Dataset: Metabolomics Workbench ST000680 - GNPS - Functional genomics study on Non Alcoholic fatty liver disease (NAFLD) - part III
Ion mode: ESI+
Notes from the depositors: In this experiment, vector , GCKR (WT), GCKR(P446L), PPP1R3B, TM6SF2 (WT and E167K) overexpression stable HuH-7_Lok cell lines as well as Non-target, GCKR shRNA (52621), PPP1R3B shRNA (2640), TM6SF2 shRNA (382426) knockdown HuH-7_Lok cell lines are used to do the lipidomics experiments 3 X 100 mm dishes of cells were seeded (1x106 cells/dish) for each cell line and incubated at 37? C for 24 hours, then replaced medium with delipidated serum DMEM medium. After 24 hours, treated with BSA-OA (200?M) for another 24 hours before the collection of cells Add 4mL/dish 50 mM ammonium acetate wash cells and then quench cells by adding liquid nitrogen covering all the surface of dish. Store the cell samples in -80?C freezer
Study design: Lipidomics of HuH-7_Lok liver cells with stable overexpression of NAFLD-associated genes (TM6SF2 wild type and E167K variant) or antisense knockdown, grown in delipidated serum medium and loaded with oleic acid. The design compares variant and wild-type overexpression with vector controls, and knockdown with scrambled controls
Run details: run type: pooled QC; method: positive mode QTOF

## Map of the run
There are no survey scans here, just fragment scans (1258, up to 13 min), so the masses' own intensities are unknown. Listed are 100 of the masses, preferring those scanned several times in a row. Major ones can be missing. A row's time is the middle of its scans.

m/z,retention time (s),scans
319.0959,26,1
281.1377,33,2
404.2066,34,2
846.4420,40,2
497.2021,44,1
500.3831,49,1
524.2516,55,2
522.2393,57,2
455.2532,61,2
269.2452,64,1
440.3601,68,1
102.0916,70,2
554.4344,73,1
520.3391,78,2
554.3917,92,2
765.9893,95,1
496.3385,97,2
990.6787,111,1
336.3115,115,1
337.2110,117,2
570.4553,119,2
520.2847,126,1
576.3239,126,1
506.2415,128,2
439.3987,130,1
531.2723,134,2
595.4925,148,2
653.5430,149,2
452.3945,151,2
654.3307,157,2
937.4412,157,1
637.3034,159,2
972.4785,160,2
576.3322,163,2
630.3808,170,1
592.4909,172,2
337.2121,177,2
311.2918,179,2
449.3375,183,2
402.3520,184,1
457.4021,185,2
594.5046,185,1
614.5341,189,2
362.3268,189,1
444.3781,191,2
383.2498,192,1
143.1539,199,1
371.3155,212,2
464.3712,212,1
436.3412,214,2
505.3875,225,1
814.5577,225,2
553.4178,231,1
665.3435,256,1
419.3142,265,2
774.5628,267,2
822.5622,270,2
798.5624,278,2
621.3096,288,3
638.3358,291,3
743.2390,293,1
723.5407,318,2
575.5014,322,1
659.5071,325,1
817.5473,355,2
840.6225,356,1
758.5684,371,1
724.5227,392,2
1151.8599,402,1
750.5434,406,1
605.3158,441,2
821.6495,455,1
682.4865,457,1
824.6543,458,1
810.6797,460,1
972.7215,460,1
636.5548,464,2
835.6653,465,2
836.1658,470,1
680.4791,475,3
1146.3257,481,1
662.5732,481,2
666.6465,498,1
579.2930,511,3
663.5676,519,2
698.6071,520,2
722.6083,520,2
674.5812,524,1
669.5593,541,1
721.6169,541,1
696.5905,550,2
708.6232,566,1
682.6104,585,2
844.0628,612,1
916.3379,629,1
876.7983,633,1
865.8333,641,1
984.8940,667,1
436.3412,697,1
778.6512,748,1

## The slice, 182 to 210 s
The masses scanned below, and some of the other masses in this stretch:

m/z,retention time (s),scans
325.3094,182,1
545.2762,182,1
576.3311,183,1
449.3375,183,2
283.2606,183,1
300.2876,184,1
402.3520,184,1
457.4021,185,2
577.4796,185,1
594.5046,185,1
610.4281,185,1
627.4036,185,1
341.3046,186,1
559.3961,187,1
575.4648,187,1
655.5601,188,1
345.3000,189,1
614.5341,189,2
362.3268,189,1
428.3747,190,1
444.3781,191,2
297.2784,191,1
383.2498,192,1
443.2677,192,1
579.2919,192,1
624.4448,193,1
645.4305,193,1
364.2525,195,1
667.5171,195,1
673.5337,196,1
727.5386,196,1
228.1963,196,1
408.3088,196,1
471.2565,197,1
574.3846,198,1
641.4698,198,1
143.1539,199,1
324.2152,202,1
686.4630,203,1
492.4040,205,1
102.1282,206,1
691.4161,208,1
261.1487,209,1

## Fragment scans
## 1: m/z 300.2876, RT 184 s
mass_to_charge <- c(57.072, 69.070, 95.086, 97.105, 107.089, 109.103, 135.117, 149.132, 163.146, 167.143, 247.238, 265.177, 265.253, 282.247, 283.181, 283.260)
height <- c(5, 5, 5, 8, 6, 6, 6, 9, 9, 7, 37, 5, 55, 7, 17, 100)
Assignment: Low-mass fragments fit 95.086 C7H11+.

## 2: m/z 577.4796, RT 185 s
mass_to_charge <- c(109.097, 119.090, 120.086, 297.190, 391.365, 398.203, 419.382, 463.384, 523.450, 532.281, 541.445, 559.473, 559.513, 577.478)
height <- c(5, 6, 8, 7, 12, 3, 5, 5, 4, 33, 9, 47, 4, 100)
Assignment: Best ion formula, uncertain: C36H65O5+.

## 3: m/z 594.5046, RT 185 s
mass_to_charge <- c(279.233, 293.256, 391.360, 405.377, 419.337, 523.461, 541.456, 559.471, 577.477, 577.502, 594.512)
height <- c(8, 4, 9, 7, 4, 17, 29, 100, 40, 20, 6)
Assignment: Tentative formulas, best first: C34H69NNaO5+ 0.10.

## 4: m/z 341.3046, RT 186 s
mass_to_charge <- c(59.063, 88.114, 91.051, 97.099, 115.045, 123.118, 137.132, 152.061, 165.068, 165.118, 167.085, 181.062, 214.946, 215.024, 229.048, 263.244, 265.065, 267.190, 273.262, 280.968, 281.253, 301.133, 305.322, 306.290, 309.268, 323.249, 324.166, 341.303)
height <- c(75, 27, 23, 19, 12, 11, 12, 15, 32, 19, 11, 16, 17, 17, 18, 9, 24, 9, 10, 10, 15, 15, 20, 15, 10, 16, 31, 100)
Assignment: Best ion formula, uncertain: C21H41O3+. A better scan would help confirm this.

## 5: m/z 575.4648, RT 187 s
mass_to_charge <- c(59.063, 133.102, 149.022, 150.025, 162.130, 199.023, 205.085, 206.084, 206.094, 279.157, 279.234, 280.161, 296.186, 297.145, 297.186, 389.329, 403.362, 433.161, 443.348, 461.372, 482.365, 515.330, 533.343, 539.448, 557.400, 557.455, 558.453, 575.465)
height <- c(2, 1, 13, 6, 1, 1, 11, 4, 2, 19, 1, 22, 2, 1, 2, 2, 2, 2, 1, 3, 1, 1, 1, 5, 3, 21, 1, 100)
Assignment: Losses from the precursor: H2O to 557.455. Low-mass fragments fit 133.102 C10H13+.

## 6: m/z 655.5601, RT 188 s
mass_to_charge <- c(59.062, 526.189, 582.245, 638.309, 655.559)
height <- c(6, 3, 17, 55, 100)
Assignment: Best ion formula, uncertain: C38H75N2O6+. Another ion of the same compound would help confirm this.

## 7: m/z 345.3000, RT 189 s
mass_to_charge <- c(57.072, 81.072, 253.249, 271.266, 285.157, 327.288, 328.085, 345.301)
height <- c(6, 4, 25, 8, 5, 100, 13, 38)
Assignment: Likely formula C20H40O4 ([M+H]+, ion C20H41O4+). A better scan would help confirm this. Confidence 0.83.
Fragment ions: 327.288 C20H39O3+ | 345.301 precursor

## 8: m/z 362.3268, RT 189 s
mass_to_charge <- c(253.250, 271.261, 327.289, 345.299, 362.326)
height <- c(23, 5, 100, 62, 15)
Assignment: Comes out with scan 7, and the two masses fit one molecule, C20H40O4, as [M+H]+ there and [M+NH4]+ here. Likely the lipid MG 17:0 (C20H40O4, [M+NH4]+). Confidence 0.83.
Fragment ions: 327.289 C20H39O3+ | 345.299 C20H41O4+ | 362.326 precursor

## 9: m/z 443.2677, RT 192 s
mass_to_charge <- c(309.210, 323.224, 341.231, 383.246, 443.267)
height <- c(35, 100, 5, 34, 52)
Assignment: Tentative formulas, best first: C21H39N4O4S+ 0.11.

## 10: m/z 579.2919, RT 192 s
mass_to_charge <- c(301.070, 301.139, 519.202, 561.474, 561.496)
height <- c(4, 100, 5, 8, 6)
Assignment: Ion formula C32H44NaO8+; adduct and structure open. A better scan would help confirm this. Confidence 0.94.
Fragment ions: 301.139 C16H22NaO4+

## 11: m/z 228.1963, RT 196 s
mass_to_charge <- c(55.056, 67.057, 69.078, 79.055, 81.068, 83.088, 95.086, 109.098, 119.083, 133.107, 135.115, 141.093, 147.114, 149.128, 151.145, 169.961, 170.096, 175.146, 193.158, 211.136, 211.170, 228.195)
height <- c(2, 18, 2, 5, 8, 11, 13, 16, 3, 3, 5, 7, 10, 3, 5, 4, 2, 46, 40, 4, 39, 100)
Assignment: Best ion formula, uncertain: C13H26NO2+. A better scan would help confirm this.

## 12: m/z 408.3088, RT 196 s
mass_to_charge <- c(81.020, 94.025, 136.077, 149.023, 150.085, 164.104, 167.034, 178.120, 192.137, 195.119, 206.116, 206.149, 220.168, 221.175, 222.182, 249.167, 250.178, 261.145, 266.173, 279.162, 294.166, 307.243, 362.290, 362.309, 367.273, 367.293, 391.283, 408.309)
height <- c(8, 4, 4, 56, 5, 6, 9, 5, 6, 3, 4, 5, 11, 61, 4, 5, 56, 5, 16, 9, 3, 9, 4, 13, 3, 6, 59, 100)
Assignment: Likely formula C24H38O4 ([M+NH4]+, ion C24H42NO4+). Confidence 0.82. Class: Benzene and substituted derivatives.
Fragment ions: 149.023 C8H5O3+ | 167.034 C8H7O4+ | 192.137 C12H18NO+ | 206.116 C12H16NO2+ | 220.168 C14H22NO+ | 221.175 C11H25O4+ | 307.243 C23H31+ | 391.283 C24H39O4+ | 408.309 precursor

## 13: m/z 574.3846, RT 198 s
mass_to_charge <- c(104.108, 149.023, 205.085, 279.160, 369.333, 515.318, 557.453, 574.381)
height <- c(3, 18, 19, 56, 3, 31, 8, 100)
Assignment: Likely formula C28H58NO7P ([M+Na]+, ion C28H58NNaO7P+). Confidence 0.76. Class: Glycerophospholipids.
Fragment ions: 104.108 C5H14NO+ | 149.023 C8H5O3+ | 205.085 C12H13O3+ | 279.160 C16H23O4+ | 574.381 precursor

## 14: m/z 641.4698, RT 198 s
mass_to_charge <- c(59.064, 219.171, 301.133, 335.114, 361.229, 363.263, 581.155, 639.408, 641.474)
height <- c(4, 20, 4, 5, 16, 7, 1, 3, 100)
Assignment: Best ion formula, uncertain: C35H65N2O8+. Another ion of the same compound would help confirm this.

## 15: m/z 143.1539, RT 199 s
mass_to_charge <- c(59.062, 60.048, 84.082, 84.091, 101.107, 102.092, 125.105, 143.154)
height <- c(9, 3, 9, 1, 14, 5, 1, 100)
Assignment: Best ion formula, uncertain: C8H19N2+. Another ion of the same compound would help confirm this.

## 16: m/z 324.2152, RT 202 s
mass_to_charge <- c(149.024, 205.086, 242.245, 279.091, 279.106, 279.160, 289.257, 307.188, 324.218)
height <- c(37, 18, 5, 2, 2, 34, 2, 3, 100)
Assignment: Tentative formulas, best first: C18H30NO4+ 0.54. Under C18H30NO4+: fragments: 279.160 C16H23O4+, 149.024 C8H5O3+.

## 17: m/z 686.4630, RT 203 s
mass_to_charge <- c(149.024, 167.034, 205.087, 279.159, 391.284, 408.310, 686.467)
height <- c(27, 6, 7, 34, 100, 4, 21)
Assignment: Best ion formula, uncertain: C40H64NO8+. Another ion of the same compound would help confirm this. Confidence 0.74.
Fragment ions: 149.024 C8H5O3+ | 167.034 C8H7O4+ | 279.159 C16H23O4+ | 391.284 C24H39O4+ | 408.310 C24H42NO4+ | 686.467 precursor

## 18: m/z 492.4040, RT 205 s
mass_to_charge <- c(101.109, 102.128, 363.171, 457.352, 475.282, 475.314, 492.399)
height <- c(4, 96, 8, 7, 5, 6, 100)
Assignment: Tentative formulas, best first: C30H54NO4+ 0.18. Low-mass fragments fit 102.128 C6H16N+.

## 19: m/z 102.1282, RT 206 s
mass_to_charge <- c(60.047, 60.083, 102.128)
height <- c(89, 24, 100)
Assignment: Best ion formula, uncertain: C6H16N+.

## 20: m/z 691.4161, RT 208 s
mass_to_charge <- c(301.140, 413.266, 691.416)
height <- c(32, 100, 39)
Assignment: Best ion formula, uncertain: C40H60NaO8+. Confidence 0.90.
Fragment ions: 301.140 C16H22NaO4+ | 691.416 precursor

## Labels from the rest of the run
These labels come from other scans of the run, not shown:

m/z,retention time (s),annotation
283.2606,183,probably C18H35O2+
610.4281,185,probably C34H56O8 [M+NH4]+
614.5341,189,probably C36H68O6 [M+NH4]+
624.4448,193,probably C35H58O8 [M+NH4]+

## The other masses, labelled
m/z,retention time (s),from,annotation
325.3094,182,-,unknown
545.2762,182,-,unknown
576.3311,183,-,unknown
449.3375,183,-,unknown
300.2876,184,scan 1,unknown
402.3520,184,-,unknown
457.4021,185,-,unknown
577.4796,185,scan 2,tentatively C36H65O5+
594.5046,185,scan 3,unknown
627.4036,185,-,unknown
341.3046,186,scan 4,tentatively C21H41O3+
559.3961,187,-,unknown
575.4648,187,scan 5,unknown
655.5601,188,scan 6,tentatively C38H75N2O6+
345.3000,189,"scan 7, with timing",probably [M+H]+ of the molecule that gives 362.3268 (likely MG 17:0)
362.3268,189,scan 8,"likely MG 17:0, C20H40O4 [M+NH4]+"
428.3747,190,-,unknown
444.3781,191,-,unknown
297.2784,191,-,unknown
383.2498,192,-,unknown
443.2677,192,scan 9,unknown
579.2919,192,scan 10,probably C32H44NaO8+
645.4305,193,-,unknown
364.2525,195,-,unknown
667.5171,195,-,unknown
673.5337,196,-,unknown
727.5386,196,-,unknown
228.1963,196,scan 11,tentatively C13H26NO2+
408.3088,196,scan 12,probably C24H38O4 [M+NH4]+
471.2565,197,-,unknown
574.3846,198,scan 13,probably C28H58NO7P [M+Na]+
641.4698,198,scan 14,tentatively C35H65N2O8+
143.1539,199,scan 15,tentatively C8H19N2+
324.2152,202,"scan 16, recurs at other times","unknown (perhaps background, or a peak's tail)"
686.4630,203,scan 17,tentatively C40H64NO8+
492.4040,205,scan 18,unknown
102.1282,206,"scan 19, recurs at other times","tentatively C6H16N+ (perhaps background, or a peak's tail)"
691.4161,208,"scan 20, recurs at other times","tentatively C40H60NaO8+ (perhaps background, or a peak's tail)"
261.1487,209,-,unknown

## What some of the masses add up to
- At 189 s, 2 masses probably come from one molecule, likely MG 17:0 (C20H40O4): 362.3268 [M+NH4]+ and 345.3000 [M+H]+.